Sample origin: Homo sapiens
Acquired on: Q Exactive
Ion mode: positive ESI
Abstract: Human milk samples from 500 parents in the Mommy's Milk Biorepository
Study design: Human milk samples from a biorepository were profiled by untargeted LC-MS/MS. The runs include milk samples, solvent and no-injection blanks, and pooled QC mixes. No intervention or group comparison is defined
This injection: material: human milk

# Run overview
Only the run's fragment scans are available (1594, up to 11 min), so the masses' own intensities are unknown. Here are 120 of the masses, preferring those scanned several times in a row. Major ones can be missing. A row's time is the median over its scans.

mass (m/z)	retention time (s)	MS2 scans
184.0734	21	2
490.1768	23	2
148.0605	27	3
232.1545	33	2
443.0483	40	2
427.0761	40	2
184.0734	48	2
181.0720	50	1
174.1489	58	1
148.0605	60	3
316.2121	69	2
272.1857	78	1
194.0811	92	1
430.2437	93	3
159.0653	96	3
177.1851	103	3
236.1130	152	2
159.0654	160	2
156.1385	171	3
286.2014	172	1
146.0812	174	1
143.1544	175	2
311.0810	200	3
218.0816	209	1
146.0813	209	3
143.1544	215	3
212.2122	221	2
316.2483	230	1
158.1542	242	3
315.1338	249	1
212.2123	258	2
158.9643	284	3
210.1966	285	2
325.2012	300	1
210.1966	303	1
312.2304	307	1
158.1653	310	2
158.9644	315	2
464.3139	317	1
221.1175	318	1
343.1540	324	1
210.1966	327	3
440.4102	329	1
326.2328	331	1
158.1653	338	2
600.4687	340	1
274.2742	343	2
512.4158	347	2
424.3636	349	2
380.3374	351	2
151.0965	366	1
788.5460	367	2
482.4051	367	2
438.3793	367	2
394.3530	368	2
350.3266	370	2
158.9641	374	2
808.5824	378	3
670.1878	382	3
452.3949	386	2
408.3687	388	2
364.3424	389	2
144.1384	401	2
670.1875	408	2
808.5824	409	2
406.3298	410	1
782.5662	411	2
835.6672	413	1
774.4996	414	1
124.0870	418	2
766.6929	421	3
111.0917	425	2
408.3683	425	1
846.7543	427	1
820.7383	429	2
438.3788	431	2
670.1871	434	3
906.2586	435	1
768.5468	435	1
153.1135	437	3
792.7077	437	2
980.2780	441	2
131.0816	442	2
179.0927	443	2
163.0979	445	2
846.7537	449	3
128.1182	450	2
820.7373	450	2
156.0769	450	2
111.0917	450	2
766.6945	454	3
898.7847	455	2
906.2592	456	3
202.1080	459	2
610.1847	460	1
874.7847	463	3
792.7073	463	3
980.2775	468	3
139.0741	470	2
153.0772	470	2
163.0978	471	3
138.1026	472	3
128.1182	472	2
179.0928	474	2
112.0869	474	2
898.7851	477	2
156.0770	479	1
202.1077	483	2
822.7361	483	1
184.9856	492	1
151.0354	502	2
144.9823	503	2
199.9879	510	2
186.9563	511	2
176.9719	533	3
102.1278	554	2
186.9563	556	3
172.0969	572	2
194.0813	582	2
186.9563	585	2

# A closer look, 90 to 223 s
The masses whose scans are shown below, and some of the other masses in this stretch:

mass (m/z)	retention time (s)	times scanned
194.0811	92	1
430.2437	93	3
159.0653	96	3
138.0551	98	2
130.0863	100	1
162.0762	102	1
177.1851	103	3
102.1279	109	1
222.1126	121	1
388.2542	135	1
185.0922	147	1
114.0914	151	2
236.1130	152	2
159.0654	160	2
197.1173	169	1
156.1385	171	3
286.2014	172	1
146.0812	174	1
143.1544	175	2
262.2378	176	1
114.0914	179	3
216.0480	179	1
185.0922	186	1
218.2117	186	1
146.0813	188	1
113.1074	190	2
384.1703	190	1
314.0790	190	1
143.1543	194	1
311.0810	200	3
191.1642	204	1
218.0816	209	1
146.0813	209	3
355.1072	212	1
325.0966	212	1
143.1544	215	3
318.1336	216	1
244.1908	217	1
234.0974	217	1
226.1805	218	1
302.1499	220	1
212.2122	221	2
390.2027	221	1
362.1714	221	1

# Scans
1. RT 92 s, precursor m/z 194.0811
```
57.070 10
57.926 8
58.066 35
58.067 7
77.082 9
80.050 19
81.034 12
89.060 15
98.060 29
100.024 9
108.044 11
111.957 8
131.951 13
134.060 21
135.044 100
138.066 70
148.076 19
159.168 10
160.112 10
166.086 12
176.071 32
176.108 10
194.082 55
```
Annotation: Ion formula C10H12NO3+; adduct and structure open.
Candidates for C10H11NO3 [M+H]+, with the chance of each: 0.10 N-[(E)-2-(2,5-dihydroxyphenyl)ethenyl]-N-methylformamide, CN(C=O)C=Cc1cc(O)ccc1O; 0.04 4-(acetamidomethyl)benzoic acid, CC(=O)NCc1ccc(C(=O)O)cc1; 0.03 N-acetyldopamine quinone methide, CC(=O)NCC=C1C=CC(=O)C(O)=C1; 0.83 none of these
Peak formulas, by exact mass: 57.070 C4H9+; 58.066 C3H8N+; 80.050 C5H6N+; 81.034 C5H5O+; 89.060 C4H9O2+; 98.060 C5H8NO+ (loss of C5H4O2); 108.044 C6H6NO+ (loss of C4H6O2); 134.060 C8H8NO+ (loss of C2H4O2); 135.044 C8H7O2+ (loss of C2H5NO); 148.076 C9H10NO+ (loss of CH2O2); 166.086 C9H12NO2+ (loss of CO); 176.071 C10H10NO2+ (loss of H2O); 194.082 C10H12NO3+ (precursor)

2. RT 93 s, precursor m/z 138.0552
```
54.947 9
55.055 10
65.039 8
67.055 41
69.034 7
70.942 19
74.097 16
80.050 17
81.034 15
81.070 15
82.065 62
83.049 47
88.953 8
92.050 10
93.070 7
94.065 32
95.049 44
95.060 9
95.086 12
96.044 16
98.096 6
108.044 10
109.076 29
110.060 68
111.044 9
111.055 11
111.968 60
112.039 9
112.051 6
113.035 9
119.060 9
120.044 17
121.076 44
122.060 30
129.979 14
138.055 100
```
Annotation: Ion formula C7H8NO2+; adduct and structure open.
Peak formulas, by exact mass: 55.055 C4H7+ (loss of C3HNO2); 65.039 C5H5+ (loss of C2H3NO2); 67.055 C5H7+ (loss of C2HNO2); 69.034 C4H5O+ (loss of C3H3NO); 80.050 C5H6N+ (loss of C2H2O2); 81.034 C5H5O+ (loss of C2H3NO); 82.065 C5H8N+ (loss of C2O2); 83.049 C5H7O+ (loss of C2HNO); 92.050 C6H6N+ (loss of CH2O2); 94.065 C6H8N+ (loss of CO2); 95.049 C6H7O+ (loss of HNCO); 96.044 C5H6NO+ (loss of C2H2O); 108.044 C6H6NO+ (loss of CH2O); 110.060 C6H8NO+ (loss of CO); 111.044 C6H7O2+ (loss of HCN); 112.039 C5H6NO2+ (loss of C2H2); 120.044 C7H6NO+ (loss of H2O); 138.055 C7H8NO2+ (precursor)

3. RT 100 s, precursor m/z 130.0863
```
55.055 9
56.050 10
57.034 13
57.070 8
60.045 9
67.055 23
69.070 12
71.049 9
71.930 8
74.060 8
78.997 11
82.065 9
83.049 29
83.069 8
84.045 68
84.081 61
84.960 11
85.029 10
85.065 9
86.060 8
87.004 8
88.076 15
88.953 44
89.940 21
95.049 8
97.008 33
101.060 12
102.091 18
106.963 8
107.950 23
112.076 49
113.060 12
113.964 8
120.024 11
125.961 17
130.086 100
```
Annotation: Ion formula C6H12NO2+; adduct and structure open.
Candidates for C6H11NO2 [M+H]+, with the chance of each: 0.10 Nipecotic acid, O=C(O)C1CCCNC1; 0.09 Isonipecotic acid, O=C(O)C1CCNCC1; 0.05 2-aminocyclopentanecarboxylic acid, NC1CCCC1C(=O)O; 0.76 none of these
Peak formulas, by exact mass: 55.055 C4H7+ (loss of C2H5NO2); 56.050 C3H6N+ (loss of C3H6O2); 57.034 C3H5O+ (loss of C3H7NO); 57.070 C4H9+ (loss of C2H3NO2); 60.045 C2H6NO+ (loss of C4H6O); 67.055 C5H7+ (loss of CH5NO2); 69.070 C5H9+ (loss of CH3NO2); 71.049 C4H7O+ (loss of C2H5NO); 74.060 C3H8NO+ (loss of C3H4O); 82.065 C5H8N+ (loss of CH4O2); 83.049 C5H7O+ (loss of CH5NO); 84.045 C4H6NO+ (loss of C2H6O); 84.081 C5H10N+ (loss of CH2O2); 85.029 C4H5O2+ (loss of C2H7N); 85.065 C5H9O+ (loss of CH3NO); 86.060 C4H8NO+ (loss of C2H4O); 88.076 C4H10NO+ (loss of C2H2O); 95.049 C6H7O+ (loss of H2O + NH3); 101.060 C5H9O2+ (loss of CH3N); 102.091 C5H12NO+ (loss of CO); 112.076 C6H10NO+ (loss of H2O); 113.060 C6H9O2+ (loss of NH3); 130.086 C6H12NO2+ (precursor)

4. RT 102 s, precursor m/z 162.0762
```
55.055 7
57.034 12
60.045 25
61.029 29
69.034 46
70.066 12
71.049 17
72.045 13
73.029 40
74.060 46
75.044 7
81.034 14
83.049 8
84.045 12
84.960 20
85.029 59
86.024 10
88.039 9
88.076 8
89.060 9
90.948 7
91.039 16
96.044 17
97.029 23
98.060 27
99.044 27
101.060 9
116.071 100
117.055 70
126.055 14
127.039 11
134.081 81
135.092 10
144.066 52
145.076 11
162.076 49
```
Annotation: Ion formula C6H12NO4+; adduct and structure open.
Peak formulas, by exact mass: 55.055 C4H7+; 57.034 C3H5O+; 60.045 C2H6NO+; 61.029 C2H5O2+; 69.034 C4H5O+ (loss of C2H7NO3); 70.066 C4H8N+ (loss of C2H4O4); 71.049 C4H7O+ (loss of C2H5NO3); 72.045 C3H6NO+ (loss of C3H6O3); 73.029 C3H5O2+ (loss of C3H7NO2); 74.060 C3H8NO+ (loss of C3H4O3); 75.044 C3H7O2+ (loss of C3H5NO2); 81.034 C5H5O+; 83.049 C5H7O+ (loss of CH5NO3); 84.045 C4H6NO+ (loss of C2H6O3); 85.029 C4H5O2+ (loss of C2H7NO2); 86.024 C3H4NO2+ (loss of C3H8O2); 88.039 C3H6NO2+ (loss of C3H6O2); 88.076 C4H10NO+ (loss of C2H2O3); 89.060 C4H9O2+ (loss of C2H3NO2); 91.039 C3H7O3+ (loss of C3H5NO); 96.044 C5H6NO+; 97.029 C5H5O2+; 98.060 C5H8NO+ (loss of CH2O2 + H2O); 99.044 C5H7O2+ (loss of CH5NO2); 101.060 C5H9O2+ (loss of CH3NO2); 116.071 C5H10NO2+ (loss of CH2O2); 117.055 C5H9O3+ (loss of CH3NO); 126.055 C6H8NO2+ (loss of 2 H2O); 127.039 C6H7O3+ (loss of H2O + NH3); 134.081 C5H12NO3+ (loss of CO); 144.066 C6H10NO3+ (loss of H2O); 162.076 C6H12NO4+ (precursor)

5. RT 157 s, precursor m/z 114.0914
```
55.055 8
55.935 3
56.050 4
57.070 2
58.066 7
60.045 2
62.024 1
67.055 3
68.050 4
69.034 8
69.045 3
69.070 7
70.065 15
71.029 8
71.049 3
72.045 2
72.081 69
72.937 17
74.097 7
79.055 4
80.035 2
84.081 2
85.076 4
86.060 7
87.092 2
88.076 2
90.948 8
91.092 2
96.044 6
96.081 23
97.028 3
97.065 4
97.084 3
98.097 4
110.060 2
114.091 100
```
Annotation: Ion formula C6H12NO+; adduct and structure open.
Peak formulas, by exact mass: 55.055 C4H7+ (loss of C2H5NO); 56.050 C3H6N+ (loss of C3H6O); 58.066 C3H8N+ (loss of C3H4O); 67.055 C5H7+ (loss of CH5NO); 68.050 C4H6N+ (loss of C2H6O); 69.034 C4H5O+ (loss of C2H7N); 69.070 C5H9+ (loss of CH3NO); 70.065 C4H8N+ (loss of C2H4O); 71.049 C4H7O+ (loss of C2H5N); 72.081 C4H10N+ (loss of C2H2O); 79.055 C6H7+ (loss of H2O + NH3); 86.060 C4H8NO+ (loss of C2H4); 96.081 C6H10N+ (loss of H2O); 97.065 C6H9O+ (loss of NH3); 114.091 C6H12NO+ (precursor)

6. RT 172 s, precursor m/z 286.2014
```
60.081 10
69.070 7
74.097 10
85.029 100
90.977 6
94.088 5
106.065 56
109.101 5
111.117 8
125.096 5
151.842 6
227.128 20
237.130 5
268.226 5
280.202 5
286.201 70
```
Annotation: CAR 8:1, C15H27NO4, [M+H]+; acylcarnitine by its class-specific fragments.
Peak formulas, by exact mass: 60.081 C3H10N+; 69.070 C5H9+; 74.097 C4H12N+; 85.029 C4H5O2+; 106.065 C7H8N+; 109.101 C8H13+; 111.117 C8H15+; 125.096 C8H13O+; 227.128 C12H19O4+ (loss of C3H9N); 286.201 C15H28NO4+ (precursor)

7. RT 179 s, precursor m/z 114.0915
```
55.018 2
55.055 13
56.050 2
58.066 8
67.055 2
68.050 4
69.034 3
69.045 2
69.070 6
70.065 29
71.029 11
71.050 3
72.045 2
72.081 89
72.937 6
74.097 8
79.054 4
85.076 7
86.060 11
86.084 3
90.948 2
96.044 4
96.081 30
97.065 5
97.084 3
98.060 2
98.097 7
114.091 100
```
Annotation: Ion formula C6H12NO+; adduct and structure open.
Peak formulas, by exact mass: 55.055 C4H7+ (loss of C2H5NO); 58.066 C3H8N+ (loss of C3H4O); 68.050 C4H6N+ (loss of C2H6O); 69.070 C5H9+ (loss of CH3NO); 70.065 C4H8N+ (loss of C2H4O); 72.081 C4H10N+ (loss of C2H2O); 79.054 C6H7+ (loss of H2O + NH3); 86.060 C4H8NO+ (loss of C2H4); 96.081 C6H10N+ (loss of H2O); 97.065 C6H9O+ (loss of NH3); 114.091 C6H12NO+ (precursor)

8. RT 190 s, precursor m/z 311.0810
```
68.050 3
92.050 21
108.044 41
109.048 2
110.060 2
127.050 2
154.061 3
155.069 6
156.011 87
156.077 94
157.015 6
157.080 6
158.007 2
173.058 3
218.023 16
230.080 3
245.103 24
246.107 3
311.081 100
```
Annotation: C12H14N4O4S, seen as [M+H]+. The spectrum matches Sulfadimethoxine, COc1cc(NS(=O)(=O)c2ccc(N)cc2)nc(OC)n1 (MSI level 2). The isomer Sulfadoxine (COc1ncnc(NS(=O)(=O)c2ccc(N)cc2)c1OC) fits about as well.
Peak formulas, by exact mass: 92.050 C6H6N+; 108.044 C6H6NO+; 110.060 C6H8NO+; 127.050 C5H7N2O2+; 154.061 C6H8N3O2+; 156.011 C6H6NO2S+; 156.077 C6H10N3O2+; 218.023 C6H8N3O4S+ (loss of C6H7N); 245.103 C12H13N4O2+ (loss of H2O2S); 311.081 C12H15N4O4S+ (precursor)

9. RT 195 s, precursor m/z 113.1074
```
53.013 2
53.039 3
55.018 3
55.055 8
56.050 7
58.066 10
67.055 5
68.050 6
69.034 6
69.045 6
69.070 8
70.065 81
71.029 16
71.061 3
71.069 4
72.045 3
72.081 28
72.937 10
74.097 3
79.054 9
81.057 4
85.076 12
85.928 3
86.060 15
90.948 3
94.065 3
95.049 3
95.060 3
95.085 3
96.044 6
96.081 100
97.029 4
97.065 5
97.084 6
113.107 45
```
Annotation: Ion C6H13N2+, likely [M+H]+ of C6H12N2; structure open.
Peak formulas, by exact mass: 55.055 C4H7+ (loss of C2H6N2); 56.050 C3H6N+ (loss of C3H7N); 58.066 C3H8N+ (loss of C3H5N); 67.055 C5H7+ (loss of CH6N2); 68.050 C4H6N+ (loss of C2H7N); 69.045 C3H5N2+ (loss of C3H8); 69.070 C5H9+ (loss of CH4N2); 70.065 C4H8N+ (loss of C2H5N); 72.081 C4H10N+ (loss of C2H3N); 85.076 C4H9N2+ (loss of C2H4); 96.081 C6H10N+ (loss of NH3); 113.107 C6H13N2+ (precursor)

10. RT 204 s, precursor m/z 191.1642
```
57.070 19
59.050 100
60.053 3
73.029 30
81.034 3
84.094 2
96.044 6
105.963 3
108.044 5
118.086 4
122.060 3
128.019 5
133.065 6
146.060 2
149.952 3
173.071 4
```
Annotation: Ion C10H23O3+, likely [M+H]+ of C10H22O3; structure open. Likely class: Organooxygen compounds.
Candidates for C10H22O3 [M+H]+, with the chance of each: 0.22 1-(1-butoxypropan-2-yloxy)propan-2-ol, CCCCOCC(C)OCC(C)O; 0.06 2-(2-butoxypropoxy)propan-1-ol, CCCCOC(C)COC(C)CO; 0.04 3-(3-butoxypropoxy)propan-1-ol, CCCCOCCCOCCCO (in silico); 0.68 none of these
Peak formulas, by exact mass: 57.070 C4H9+; 59.050 C3H7O+; 73.029 C3H5O2+

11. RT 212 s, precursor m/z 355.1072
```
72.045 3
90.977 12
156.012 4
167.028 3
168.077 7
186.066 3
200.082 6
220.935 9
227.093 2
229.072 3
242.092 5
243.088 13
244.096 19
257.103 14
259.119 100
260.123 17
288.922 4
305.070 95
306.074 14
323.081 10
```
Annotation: Ion C14H19N4O5S+, likely [M+H]+ of C14H18N4O5S; structure open.
Peak formulas, by exact mass: 168.077 C7H10N3O2+; 200.082 C11H10N3O+; 242.092 C13H12N3O2+; 243.088 C12H11N4O2+; 244.096 C12H12N4O2+•; 257.103 C13H13N4O2+; 259.119 C13H15N4O2+ (loss of CH4O3S); 305.070 C13H13N4O3S+; 323.081 C13H15N4O4S+ (loss of CH4O)

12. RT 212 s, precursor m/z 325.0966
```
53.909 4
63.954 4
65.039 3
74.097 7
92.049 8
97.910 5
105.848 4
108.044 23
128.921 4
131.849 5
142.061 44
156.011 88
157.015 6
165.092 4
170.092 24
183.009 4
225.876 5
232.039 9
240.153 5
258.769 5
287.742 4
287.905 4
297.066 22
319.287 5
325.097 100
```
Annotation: Ion C13H17N4O4S+, likely [M+H]+ of C13H16N4O4S; structure open. Likely class: Benzene and substituted derivatives.
Candidates for C13H16N4O4S [M+H]+, with the chance of each: 0.09 CCOc1nc(NS(=O)(=O)c2ccc(N)cc2)cc(OC)n1 (in silico); 0.05 CCOc1cc(NS(=O)(=O)c2ccc(N)cc2)nc(OC)n1 (in silico); 0.03 CCOc1cc(OC)nc(NS(=O)(=O)c2ccc(N)cc2)n1 (in silico); 0.83 none of these
Peak formulas, by exact mass: 74.097 C4H12N+; 92.049 C6H6N+; 108.044 C6H6NO+; 142.061 C5H8N3O2+; 156.011 C6H6NO2S+; 170.092 C7H12N3O2+; 232.039 C7H10N3O4S+ (loss of C6H7N); 297.066 C11H13N4O4S+ (loss of C2H4); 325.097 C13H17N4O4S+ (precursor)

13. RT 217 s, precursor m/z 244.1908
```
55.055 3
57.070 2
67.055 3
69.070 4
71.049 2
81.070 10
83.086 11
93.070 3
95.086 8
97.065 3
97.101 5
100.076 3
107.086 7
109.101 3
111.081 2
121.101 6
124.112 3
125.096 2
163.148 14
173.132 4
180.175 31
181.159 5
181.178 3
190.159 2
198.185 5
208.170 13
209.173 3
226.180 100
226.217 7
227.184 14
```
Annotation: Ion C13H26NO3+, likely [M+H]+ of C13H25NO3; structure open. Likely class: Fatty Acyls.
Candidates for C13H25NO3 [M+H]+, with the chance of each: 0.21 13-amino-13-oxotridecanoic acid, NC(=O)CCCCCCCCCCCC(=O)O (in silico); 0.79 none of these
Peak formulas, by exact mass: 69.070 C5H9+; 81.070 C6H9+; 83.086 C6H11+; 95.086 C7H11+; 97.101 C7H13+; 107.086 C8H11+; 121.101 C9H13+; 163.148 C12H19+; 173.132 C13H17+; 180.175 C12H22N+ (loss of CH2O2 + H2O); 181.159 C12H21O+ (loss of CH5NO2); 198.185 C12H24NO+ (loss of CH2O2); 208.170 C13H22NO+ (loss of 2 H2O); 226.180 C13H24NO2+ (loss of H2O)

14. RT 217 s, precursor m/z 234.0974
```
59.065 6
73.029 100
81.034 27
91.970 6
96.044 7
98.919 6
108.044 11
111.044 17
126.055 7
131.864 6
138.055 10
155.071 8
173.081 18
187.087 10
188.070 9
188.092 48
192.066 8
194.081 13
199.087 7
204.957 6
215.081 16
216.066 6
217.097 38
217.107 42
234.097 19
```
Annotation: Ion formula C9H16NO6+; adduct and structure open.
Candidates for C9H15NO6 [M+H]+, with the chance of each: 0.16 2-[bis(2-formyloxyethyl)amino]ethyl formate, O=COCCN(CCOC=O)CCOC=O; 0.04 2-[(1-carboxy-2-methylpropyl)amino]butanedioic acid, CC(C)C(NC(CC(=O)O)C(=O)O)C(=O)O; 0.03 2-[[(1S)-1-carboxyethyl]amino]hexanedioic acid, CC(NC(CCCC(=O)O)C(=O)O)C(=O)O; 0.77 none of these
Peak formulas, by exact mass: 73.029 C3H5O2+; 81.034 C5H5O+; 96.044 C5H6NO+; 108.044 C6H6NO+; 111.044 C6H7O2+; 126.055 C6H8NO2+; 138.055 C7H8NO2+; 155.071 C8H11O3+ (loss of CH5NO3); 173.081 C8H13O4+ (loss of CH3NO2); 188.092 C8H14NO4+ (loss of CH2O2); 234.097 C9H16NO6+ (precursor)

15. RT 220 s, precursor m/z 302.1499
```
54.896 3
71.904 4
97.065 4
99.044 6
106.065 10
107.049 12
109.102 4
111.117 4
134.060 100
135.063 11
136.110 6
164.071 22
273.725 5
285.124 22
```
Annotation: Ion C16H20N3O3+, likely [M+NH4]+ of C16H16N2O3; structure open.
Candidates for C16H16N2O3 [M+NH4]+, with the chance of each: 0.19 COC(=O)Nc1ccc(Cc2ccc(NC=O)cc2)cc1 (in silico); 0.81 none of these
Peak formulas, by exact mass: 97.065 C6H9O+; 99.044 C5H7O2+; 106.065 C7H8N+; 107.049 C7H7O+; 109.102 C8H13+; 111.117 C8H15+; 134.060 C8H8NO+; 164.071 C9H10NO2+; 285.124 C16H17N2O3+ (loss of NH3)

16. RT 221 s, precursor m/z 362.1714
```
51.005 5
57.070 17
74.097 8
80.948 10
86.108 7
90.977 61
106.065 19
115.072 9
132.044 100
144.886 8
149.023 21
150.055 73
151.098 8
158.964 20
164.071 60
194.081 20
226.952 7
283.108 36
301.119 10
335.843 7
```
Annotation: Ion C18H24N3O5+, likely [M+NH4]+ of C18H20N2O5; structure open. Likely class: Benzene and substituted derivatives.
Candidates for C18H20N2O5 [M+NH4]+, with the chance of each: 0.22 COC(=O)Nc1ccc(Cc2ccc(NC(=O)OCCO)cc2)cc1 (in silico); 0.78 none of these
Peak formulas, by exact mass: 57.070 C4H9+; 74.097 C4H12N+; 106.065 C7H8N+; 132.044 C8H6NO+; 149.023 C8H5O3+; 150.055 C8H8NO2+; 164.071 C9H10NO2+; 194.081 C10H12NO3+; 283.108 C16H15N2O3+; 301.119 C16H17N2O4+ (loss of C2H7NO)

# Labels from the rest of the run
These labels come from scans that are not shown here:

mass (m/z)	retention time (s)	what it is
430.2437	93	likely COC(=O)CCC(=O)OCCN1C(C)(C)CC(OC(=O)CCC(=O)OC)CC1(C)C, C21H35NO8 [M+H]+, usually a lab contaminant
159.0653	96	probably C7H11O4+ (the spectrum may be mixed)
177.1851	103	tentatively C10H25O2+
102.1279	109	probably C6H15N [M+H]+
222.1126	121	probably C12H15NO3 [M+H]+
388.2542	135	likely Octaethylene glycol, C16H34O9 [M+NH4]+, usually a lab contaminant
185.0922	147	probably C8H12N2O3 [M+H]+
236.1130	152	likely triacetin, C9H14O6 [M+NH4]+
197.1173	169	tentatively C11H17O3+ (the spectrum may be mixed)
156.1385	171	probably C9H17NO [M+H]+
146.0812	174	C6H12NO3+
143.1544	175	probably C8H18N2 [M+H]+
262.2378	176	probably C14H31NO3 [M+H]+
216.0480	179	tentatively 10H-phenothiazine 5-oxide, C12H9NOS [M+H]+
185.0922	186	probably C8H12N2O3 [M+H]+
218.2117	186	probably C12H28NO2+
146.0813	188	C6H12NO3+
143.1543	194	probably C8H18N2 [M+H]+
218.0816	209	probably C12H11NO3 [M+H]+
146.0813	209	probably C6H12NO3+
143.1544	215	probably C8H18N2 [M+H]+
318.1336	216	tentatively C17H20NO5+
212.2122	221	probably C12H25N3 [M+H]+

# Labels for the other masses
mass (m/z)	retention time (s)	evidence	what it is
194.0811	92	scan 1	C10H12NO3+
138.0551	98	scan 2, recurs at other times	C7H8NO2+ (perhaps background, or a peak's tail)
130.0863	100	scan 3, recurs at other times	C6H12NO2+ (perhaps background, or a peak's tail)
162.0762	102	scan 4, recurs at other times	C6H12NO4+ (perhaps background, or a peak's tail)
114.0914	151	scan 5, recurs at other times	C6H12NO+ (perhaps background, or a peak's tail)
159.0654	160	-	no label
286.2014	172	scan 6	CAR 8:1, C15H27NO4 [M+H]+
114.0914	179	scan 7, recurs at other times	C6H12NO+ (perhaps background, or a peak's tail)
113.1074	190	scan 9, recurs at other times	probably C6H12N2 [M+H]+ (perhaps background, or a peak's tail)
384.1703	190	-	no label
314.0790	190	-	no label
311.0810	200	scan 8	putatively Sulfadimethoxine or an isomer, C12H14N4O4S [M+H]+, often an added standard
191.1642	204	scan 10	probably C10H22O3 [M+H]+
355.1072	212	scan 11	probably C14H18N4O5S [M+H]+
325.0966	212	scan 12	probably C13H16N4O4S [M+H]+
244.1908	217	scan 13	probably C13H25NO3 [M+H]+
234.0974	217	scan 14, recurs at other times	C9H16NO6+ (perhaps background, or a peak's tail)
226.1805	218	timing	probably [M+H-H2O]+ of the molecule that gives 244.1908 (C13H25NO3)
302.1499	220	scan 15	probably C16H16N2O3 [M+NH4]+
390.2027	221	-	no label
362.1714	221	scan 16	probably C18H20N2O5 [M+NH4]+

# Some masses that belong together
- At 217 s, 2 masses probably come from one molecule, C13H25NO3: 244.1908 [M+H]+ and 226.1805 [M+H-H2O]+.